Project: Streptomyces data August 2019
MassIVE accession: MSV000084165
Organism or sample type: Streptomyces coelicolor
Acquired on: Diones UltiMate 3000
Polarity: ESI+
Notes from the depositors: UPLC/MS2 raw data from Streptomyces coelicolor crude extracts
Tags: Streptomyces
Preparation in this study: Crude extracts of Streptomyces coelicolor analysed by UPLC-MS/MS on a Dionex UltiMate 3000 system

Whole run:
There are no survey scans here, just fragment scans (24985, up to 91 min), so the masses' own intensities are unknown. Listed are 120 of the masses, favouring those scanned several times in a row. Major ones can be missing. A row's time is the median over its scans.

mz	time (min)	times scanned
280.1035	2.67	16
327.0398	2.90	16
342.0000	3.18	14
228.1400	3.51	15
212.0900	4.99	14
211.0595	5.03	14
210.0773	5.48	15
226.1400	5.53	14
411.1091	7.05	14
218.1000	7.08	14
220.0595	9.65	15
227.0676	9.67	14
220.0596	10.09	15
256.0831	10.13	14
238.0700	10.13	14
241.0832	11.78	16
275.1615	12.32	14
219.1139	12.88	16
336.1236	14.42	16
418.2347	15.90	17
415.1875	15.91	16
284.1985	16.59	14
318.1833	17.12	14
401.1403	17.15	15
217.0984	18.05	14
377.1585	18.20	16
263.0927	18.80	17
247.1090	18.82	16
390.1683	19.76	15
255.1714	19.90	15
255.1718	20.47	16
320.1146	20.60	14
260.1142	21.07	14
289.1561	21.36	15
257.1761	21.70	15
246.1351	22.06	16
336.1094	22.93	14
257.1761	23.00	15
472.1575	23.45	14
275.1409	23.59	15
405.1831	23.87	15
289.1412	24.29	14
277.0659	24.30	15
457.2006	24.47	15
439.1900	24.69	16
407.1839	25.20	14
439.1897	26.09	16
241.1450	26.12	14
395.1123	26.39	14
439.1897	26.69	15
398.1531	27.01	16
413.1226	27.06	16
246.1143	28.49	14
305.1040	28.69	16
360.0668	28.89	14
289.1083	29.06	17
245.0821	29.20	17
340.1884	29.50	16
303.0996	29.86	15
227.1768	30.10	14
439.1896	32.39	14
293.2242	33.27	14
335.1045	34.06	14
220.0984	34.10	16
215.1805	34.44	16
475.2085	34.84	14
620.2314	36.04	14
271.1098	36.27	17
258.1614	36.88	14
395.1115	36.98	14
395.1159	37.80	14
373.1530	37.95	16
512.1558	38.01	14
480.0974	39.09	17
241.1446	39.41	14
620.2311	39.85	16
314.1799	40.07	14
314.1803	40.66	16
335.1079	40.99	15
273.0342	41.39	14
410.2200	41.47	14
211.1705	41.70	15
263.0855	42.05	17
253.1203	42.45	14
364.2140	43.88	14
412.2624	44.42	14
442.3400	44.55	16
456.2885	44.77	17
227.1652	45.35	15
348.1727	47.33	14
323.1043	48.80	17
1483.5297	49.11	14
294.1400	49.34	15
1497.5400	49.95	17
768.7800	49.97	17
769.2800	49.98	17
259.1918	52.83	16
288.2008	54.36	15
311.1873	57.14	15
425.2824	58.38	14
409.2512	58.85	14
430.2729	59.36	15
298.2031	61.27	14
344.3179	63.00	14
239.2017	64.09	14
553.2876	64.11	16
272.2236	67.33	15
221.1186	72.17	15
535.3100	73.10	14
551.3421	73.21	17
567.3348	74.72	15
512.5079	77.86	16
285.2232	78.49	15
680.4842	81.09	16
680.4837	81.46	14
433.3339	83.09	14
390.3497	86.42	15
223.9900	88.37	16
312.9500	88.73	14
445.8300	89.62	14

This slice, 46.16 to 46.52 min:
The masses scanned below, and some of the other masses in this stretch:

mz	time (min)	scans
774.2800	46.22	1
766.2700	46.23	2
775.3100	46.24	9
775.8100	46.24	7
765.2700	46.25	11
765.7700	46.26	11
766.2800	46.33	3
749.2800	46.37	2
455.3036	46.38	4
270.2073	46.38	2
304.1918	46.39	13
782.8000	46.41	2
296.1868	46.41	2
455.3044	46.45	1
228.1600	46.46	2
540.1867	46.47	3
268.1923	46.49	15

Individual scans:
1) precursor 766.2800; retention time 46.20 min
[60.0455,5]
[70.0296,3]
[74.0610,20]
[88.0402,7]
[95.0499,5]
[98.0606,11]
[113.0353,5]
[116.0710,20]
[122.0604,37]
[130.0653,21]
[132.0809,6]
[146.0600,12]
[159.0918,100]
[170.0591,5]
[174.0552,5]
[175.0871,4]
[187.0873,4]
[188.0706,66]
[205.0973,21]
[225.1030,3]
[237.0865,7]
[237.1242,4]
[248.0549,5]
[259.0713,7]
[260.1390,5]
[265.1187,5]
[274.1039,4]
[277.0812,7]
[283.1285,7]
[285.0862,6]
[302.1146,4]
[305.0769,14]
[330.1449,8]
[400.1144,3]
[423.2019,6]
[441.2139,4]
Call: Small ions: 159.0918 C10H11N2+, 132.0809 C9H10N+, 130.0653 C9H8N+, 116.0710 C5H10NO2+, 98.0606 C5H8NO+, 88.0402 C3H6NO2+, 74.0610 C3H8NO+. Commonly read as 159.0918 (tryptophan immonium), 130.0653 (indole methylene), though other structures fit.

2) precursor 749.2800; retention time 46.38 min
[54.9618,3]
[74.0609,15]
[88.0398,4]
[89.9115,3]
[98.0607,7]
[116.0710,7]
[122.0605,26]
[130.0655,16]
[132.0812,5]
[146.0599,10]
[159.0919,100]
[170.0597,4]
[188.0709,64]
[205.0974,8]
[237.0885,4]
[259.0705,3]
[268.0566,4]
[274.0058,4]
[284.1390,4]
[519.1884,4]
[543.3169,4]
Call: Candidate ion formulas, none certain: C35H45N2O16+, score 0.09. Small ions: 159.0919 C10H11N2+, 132.0812 C9H10N+, 130.0655 C9H8N+, 122.0605 C7H8NO+, 116.0710 C5H10NO2+, 98.0607 C5H8NO+, 74.0609 C3H8NO+. Commonly read as 159.0919 (tryptophan immonium), 130.0655 (indole methylene), though other structures fit.

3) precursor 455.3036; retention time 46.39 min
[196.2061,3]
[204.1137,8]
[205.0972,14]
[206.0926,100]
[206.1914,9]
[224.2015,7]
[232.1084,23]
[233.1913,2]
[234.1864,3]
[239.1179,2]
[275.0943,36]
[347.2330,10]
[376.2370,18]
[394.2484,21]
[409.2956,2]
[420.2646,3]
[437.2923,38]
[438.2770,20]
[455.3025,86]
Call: Ion formula C26H39N4O3+; adduct and structure open.
Peak assignments: 204.1137: C11H14N3O+ | 205.0972: C11H13N2O2+ | 206.0926: C10H12N3O2+ | 206.1914: C14H24N+ | 224.2015: C14H26NO+ | 232.1084: C12H14N3O2+ | 347.2330: C20H31N2O3+ | 394.2484: C24H32N3O2+ (C2H7NO lost) | 437.2923: C26H37N4O2+ (H2O lost) | 438.2770: C26H36N3O3+ (NH3 lost) | 455.3025: precursor

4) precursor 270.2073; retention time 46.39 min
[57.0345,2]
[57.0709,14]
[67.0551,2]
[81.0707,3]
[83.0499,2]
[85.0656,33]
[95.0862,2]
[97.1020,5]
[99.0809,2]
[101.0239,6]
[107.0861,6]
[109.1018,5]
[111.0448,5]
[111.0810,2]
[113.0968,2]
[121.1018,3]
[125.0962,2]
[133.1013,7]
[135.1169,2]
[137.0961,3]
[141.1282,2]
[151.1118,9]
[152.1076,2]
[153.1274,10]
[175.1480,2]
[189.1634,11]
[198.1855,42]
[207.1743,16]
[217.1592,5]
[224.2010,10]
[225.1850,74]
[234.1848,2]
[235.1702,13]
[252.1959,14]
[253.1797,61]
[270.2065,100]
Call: Ion formula C15H28NO3+; adduct and structure open.
Peak assignments: 57.0709: C4H9+ | 85.0656: C5H9O+ | 97.1020: C7H13+ | 101.0239: C4H5O3+ | 107.0861: C8H11+ | 109.1018: C8H13+ | 111.0448: C6H7O2+ | 133.1013: C10H13+ | 137.0961: C9H13O+ | 151.1118: C10H15O+ | 153.1274: C10H17O+ | 189.1634: C14H21+ | 198.1855: C12H24NO+ (C3H4O2 lost) | 207.1743: C14H23O+ (CH5NO2 lost) | 217.1592: C15H21O+ (2 H2O + NH3 lost) | 224.2010: C14H26NO+ (CH2O2 lost) | 225.1850: C14H25O2+ (CH3NO lost) | 235.1702: C15H23O2+ (H2O + NH3 lost) | 252.1959: C15H26NO2+ (H2O lost) | 253.1797: C15H25O3+ (NH3 lost) | 270.2065: precursor

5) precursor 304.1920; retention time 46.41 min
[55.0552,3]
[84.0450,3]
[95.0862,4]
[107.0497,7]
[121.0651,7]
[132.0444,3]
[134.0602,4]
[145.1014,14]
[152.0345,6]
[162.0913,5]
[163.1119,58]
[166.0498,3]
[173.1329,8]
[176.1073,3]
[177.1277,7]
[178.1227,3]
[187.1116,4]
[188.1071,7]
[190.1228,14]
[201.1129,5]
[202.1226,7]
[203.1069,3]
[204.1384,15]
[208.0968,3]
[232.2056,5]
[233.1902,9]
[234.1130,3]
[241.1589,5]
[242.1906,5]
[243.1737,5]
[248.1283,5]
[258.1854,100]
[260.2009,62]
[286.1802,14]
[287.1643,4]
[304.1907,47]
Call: Ion formula C18H26NO3+; adduct and structure open.
Peak assignments: 107.0497: C7H7O+ | 121.0651: C8H9O+ | 134.0602: C8H8NO+ | 145.1014: C11H13+ | 152.0345: C7H6NO3+ | 162.0913: C10H12NO+ | 163.1119: C11H15O+ | 173.1329: C13H17+ | 177.1277: C12H17O+ | 188.1071: C12H14NO+ | 190.1228: C12H16NO+ | 202.1226: C13H16NO+ | 204.1384: C13H18NO+ | 232.2056: C16H26N+ (C2O3 lost) | 233.1902: C16H25O+ (C2HNO2 lost) | 241.1589: C17H21O+ (CH5NO2 lost) | 242.1906: C17H24N+ (CH2O3 lost) | 243.1737: C17H23O+ (CH3NO2 lost) | 248.1283: C14H18NO3+ (C4H8 lost) | 258.1854: C17H24NO+ (CH2O2 lost) | 260.2009: C17H26NO+ (CO2 lost) | 286.1802: C18H24NO2+ (H2O lost) | 287.1643: C18H23O3+ (NH3 lost) | 304.1907: precursor

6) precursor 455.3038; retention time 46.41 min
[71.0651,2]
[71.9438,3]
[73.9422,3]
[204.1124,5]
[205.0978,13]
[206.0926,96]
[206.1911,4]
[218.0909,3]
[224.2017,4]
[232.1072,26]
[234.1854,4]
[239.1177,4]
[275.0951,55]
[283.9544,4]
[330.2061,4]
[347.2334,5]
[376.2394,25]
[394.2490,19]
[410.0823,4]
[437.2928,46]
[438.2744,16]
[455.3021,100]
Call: Ion formula C26H39N4O3+; adduct and structure open.
Peak assignments: 205.0978: C11H13N2O2+ | 206.0926: C10H12N3O2+ | 206.1911: C14H24N+ | 234.1854: C15H24NO+ | 239.1177: C15H15N2O+ | 347.2334: C20H31N2O3+ | 376.2394: C24H30N3O+ | 394.2490: C24H32N3O2+ (C2H7NO lost) | 437.2928: C26H37N4O2+ (H2O lost) | 438.2744: C26H36N3O3+ (NH3 lost) | 455.3021: precursor

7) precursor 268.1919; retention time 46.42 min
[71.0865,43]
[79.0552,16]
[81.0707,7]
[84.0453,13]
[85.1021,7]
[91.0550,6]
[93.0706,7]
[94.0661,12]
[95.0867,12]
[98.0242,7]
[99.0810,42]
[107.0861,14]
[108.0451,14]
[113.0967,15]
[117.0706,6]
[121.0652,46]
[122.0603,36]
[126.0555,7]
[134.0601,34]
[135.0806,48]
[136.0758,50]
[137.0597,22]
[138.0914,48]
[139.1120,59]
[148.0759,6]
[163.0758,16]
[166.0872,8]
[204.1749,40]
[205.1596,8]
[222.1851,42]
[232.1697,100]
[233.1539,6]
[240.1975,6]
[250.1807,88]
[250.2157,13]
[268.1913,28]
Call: Ion formula probably C15H26NO3+.
Peak assignments: 71.0865: C5H11+ | 79.0552: C6H7+ | 81.0707: C6H9+ | 84.0453: C4H6NO+ | 85.1021: C6H13+ | 91.0550: C7H7+ | 93.0706: C7H9+ | 94.0661: C6H8N+ | 95.0867: C7H11+ | 98.0242: C4H4NO2+ | 99.0810: C6H11O+ | 107.0861: C8H11+ | 108.0451: C6H6NO+ | 113.0967: C7H13O+ | 117.0706: C9H9+ | 121.0652: C8H9O+ | 122.0603: C7H8NO+ | 126.0555: C6H8NO2+ | 134.0601: C8H8NO+ | 135.0806: C9H11O+ | 136.0758: C8H10NO+ | 137.0597: C8H9O2+ | 138.0914: C8H12NO+ | 139.1120: C9H15O+ | 166.0872: C9H12NO2+ | 204.1749: C14H22N+ (CH2O2 + H2O lost) | 205.1596: C14H21O+ (CH5NO2 lost) | 222.1851: C14H24NO+ (CH2O2 lost) | 232.1697: C15H22NO+ (2 H2O lost) | 233.1539: C15H21O2+ (H2O + NH3 lost) | 240.1975: C14H26NO2+ (CO lost) | 250.1807: C15H24NO2+ (H2O lost) | 268.1913: precursor

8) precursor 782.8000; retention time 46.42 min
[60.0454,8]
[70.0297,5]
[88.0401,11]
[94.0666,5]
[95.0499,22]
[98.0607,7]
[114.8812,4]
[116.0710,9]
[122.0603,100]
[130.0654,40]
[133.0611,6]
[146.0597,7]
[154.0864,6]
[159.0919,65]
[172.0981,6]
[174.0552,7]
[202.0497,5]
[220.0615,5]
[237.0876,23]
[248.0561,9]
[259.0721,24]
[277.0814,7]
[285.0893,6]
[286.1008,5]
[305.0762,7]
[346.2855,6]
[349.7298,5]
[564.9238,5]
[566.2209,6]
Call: Small ions: 172.0981 C8H14NO3+, 159.0919 C10H11N2+, 130.0654 C9H8N+, 116.0710 C5H10NO2+, 98.0607 C5H8NO+, 95.0499 C6H7O+, 88.0401 C3H6NO2+, 60.0454 C2H6NO+. Commonly read as 159.0919 (tryptophan immonium), 130.0654 (indole methylene), though other structures fit.

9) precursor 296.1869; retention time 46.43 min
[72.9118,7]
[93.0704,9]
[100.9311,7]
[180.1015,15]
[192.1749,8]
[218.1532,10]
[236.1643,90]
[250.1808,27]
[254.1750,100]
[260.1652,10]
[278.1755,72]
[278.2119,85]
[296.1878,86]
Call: Likely formula C16H25NO4 ([M+H]+, ion C16H26NO4+).
Peak assignments: 93.0704: C7H9+ | 180.1015: C10H14NO2+ | 192.1749: C13H22N+ | 236.1643: C14H22NO2+ (C2H4O2 lost) | 250.1808: C15H24NO2+ (CH2O2 lost) | 254.1750: C14H24NO3+ (C2H2O lost) | 260.1652: C16H22NO2+ (2 H2O lost) | 278.1755: C16H24NO3+ (H2O lost) | 296.1878: precursor

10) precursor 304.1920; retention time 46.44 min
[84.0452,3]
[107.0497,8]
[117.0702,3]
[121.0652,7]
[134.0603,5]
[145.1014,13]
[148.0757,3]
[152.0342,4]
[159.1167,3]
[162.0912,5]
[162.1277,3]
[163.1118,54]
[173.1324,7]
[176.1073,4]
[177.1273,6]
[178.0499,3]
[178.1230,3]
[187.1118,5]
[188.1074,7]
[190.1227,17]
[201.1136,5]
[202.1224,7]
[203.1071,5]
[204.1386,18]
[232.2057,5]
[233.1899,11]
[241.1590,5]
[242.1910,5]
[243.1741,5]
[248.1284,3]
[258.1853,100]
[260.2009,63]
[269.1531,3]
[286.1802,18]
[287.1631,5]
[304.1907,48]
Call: Ion formula C18H26NO3+; adduct and structure open.
Peak assignments: 107.0497: C7H7O+ | 121.0652: C8H9O+ | 134.0603: C8H8NO+ | 145.1014: C11H13+ | 162.0912: C10H12NO+ | 163.1118: C11H15O+ | 173.1324: C13H17+ | 177.1273: C12H17O+ | 187.1118: C13H15O+ | 188.1074: C12H14NO+ | 190.1227: C12H16NO+ | 202.1224: C13H16NO+ | 203.1071: C13H15O2+ | 204.1386: C13H18NO+ | 232.2057: C16H26N+ (C2O3 lost) | 233.1899: C16H25O+ (C2HNO2 lost) | 241.1590: C17H21O+ (CH5NO2 lost) | 242.1910: C17H24N+ (CH2O3 lost) | 243.1741: C17H23O+ (CH3NO2 lost) | 258.1853: C17H24NO+ (CH2O2 lost) | 260.2009: C17H26NO+ (CO2 lost) | 286.1802: C18H24NO2+ (H2O lost) | 304.1907: precursor

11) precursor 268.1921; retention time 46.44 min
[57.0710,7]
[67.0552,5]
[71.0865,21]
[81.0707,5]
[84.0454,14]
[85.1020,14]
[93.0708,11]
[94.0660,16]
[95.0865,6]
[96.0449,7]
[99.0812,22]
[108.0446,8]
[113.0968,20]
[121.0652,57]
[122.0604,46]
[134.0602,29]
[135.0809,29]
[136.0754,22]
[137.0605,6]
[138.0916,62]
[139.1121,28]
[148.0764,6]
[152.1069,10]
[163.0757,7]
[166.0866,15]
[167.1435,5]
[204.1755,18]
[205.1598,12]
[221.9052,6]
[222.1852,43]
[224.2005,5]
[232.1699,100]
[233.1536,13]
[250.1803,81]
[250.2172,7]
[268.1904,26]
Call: Ion formula C15H26NO3+; adduct and structure open.
Peak assignments: 57.0710: C4H9+ | 67.0552: C5H7+ | 71.0865: C5H11+ | 81.0707: C6H9+ | 84.0454: C4H6NO+ | 85.1020: C6H13+ | 93.0708: C7H9+ | 94.0660: C6H8N+ | 95.0865: C7H11+ | 96.0449: C5H6NO+ | 99.0812: C6H11O+ | 108.0446: C6H6NO+ | 113.0968: C7H13O+ | 121.0652: C8H9O+ | 122.0604: C7H8NO+ | 134.0602: C8H8NO+ | 135.0809: C9H11O+ | 136.0754: C8H10NO+ | 137.0605: C8H9O2+ | 138.0916: C8H12NO+ | 139.1121: C9H15O+ | 152.1069: C9H14NO+ | 166.0866: C9H12NO2+ | 167.1435: C11H19O+ | 204.1755: C14H22N+ (CH2O2 + H2O lost) | 205.1598: C14H21O+ (CH5NO2 lost) | 222.1852: C14H24NO+ (CH2O2 lost) | 224.2005: C14H26NO+ (CO2 lost) | 232.1699: C15H22NO+ (2 H2O lost) | 233.1536: C15H21O2+ (H2O + NH3 lost) | 250.1803: C15H24NO2+ (H2O lost) | 268.1904: precursor

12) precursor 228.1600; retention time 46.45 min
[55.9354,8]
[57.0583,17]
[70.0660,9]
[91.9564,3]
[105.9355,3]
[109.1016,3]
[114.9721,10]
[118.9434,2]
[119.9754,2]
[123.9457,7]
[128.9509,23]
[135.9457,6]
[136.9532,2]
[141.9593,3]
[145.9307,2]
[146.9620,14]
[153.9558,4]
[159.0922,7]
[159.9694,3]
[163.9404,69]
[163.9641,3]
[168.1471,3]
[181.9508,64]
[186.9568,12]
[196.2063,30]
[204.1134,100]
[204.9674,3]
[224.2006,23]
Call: Small ions: 70.0660 C4H8N+.

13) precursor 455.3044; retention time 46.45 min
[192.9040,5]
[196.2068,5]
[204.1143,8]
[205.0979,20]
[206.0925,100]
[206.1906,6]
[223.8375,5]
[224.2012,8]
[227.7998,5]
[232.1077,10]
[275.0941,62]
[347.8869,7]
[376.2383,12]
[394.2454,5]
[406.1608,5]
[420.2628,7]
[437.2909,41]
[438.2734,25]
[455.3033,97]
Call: Ion formula C26H39N4O3+; adduct and structure open.
Peak assignments: 196.2068: C13H26N+ | 204.1143: C11H14N3O+ | 205.0979: C11H13N2O2+ | 206.0925: C10H12N3O2+ | 206.1906: C14H24N+ | 224.2012: C14H26NO+ | 232.1077: C12H14N3O2+ | 376.2383: C24H30N3O+ | 437.2909: C26H37N4O2+ (H2O lost) | 455.3033: precursor

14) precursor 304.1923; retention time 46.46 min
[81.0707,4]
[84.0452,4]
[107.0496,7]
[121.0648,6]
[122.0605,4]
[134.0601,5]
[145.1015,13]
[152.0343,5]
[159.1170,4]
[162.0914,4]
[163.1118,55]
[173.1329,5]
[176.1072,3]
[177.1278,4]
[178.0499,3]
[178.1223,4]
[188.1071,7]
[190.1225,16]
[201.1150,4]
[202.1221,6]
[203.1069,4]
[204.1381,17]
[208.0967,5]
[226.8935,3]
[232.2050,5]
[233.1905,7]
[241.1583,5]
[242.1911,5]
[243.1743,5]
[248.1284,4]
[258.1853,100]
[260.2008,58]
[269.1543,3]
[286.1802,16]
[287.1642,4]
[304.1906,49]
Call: Ion formula C18H26NO3+; adduct and structure open.
Peak assignments: 107.0496: C7H7O+ | 121.0648: C8H9O+ | 134.0601: C8H8NO+ | 145.1015: C11H13+ | 152.0343: C7H6NO3+ | 162.0914: C10H12NO+ | 163.1118: C11H15O+ | 173.1329: C13H17+ | 177.1278: C12H17O+ | 188.1071: C12H14NO+ | 190.1225: C12H16NO+ | 202.1221: C13H16NO+ | 204.1381: C13H18NO+ | 208.0967: C11H14NO3+ (C7H12 lost) | 233.1905: C16H25O+ (C2HNO2 lost) | 241.1583: C17H21O+ (CH5NO2 lost) | 242.1911: C17H24N+ (CH2O3 lost) | 243.1743: C17H23O+ (CH3NO2 lost) | 248.1284: C14H18NO3+ (C4H8 lost) | 258.1853: C17H24NO+ (CH2O2 lost) | 260.2008: C17H26NO+ (CO2 lost) | 286.1802: C18H24NO2+ (H2O lost) | 304.1906: precursor

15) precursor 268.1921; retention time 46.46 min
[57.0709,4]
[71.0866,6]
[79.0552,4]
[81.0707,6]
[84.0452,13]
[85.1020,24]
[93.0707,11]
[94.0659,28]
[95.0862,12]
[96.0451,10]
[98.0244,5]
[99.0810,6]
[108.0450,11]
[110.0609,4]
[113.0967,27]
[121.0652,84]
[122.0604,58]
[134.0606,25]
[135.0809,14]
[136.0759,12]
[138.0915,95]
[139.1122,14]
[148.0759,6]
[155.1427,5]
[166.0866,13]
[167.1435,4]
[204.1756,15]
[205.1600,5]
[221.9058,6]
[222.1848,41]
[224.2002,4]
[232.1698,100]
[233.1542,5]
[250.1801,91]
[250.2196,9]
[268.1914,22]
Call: Ion formula C15H26NO3+; adduct and structure open.
Peak assignments: 57.0709: C4H9+ | 71.0866: C5H11+ | 79.0552: C6H7+ | 81.0707: C6H9+ | 84.0452: C4H6NO+ | 85.1020: C6H13+ | 93.0707: C7H9+ | 94.0659: C6H8N+ | 95.0862: C7H11+ | 96.0451: C5H6NO+ | 98.0244: C4H4NO2+ | 99.0810: C6H11O+ | 108.0450: C6H6NO+ | 110.0609: C6H8NO+ | 113.0967: C7H13O+ | 121.0652: C8H9O+ | 122.0604: C7H8NO+ | 134.0606: C8H8NO+ | 135.0809: C9H11O+ | 136.0759: C8H10NO+ | 138.0915: C8H12NO+ | 139.1122: C9H15O+ | 155.1427: C10H19O+ | 166.0866: C9H12NO2+ | 167.1435: C11H19O+ | 204.1756: C14H22N+ (CH2O2 + H2O lost) | 205.1600: C14H21O+ (CH5NO2 lost) | 222.1848: C14H24NO+ (CH2O2 lost) | 232.1698: C15H22NO+ (2 H2O lost) | 233.1542: C15H21O2+ (H2O + NH3 lost) | 250.1801: C15H24NO2+ (H2O lost) | 268.1914: precursor

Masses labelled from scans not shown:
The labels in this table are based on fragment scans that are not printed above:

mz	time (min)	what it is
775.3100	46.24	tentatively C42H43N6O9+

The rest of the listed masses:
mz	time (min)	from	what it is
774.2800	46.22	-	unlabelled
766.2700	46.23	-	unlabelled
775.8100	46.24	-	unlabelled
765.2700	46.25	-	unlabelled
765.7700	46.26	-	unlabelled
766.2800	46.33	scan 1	unlabelled
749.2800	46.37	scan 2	unlabelled
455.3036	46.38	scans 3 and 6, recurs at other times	C26H39N4O3+ (perhaps background, or a peak's tail)
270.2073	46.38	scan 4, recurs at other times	C15H28NO3+ (perhaps background, or a peak's tail)
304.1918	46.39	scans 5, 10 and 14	C18H26NO3+
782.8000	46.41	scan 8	unlabelled
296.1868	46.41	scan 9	probably C16H25NO4 [M+H]+
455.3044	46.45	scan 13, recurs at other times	C26H39N4O3+ (perhaps background, or a peak's tail)
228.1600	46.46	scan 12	unlabelled
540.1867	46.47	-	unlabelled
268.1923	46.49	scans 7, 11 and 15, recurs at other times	tentatively C15H26NO3+ (perhaps background, or a peak's tail)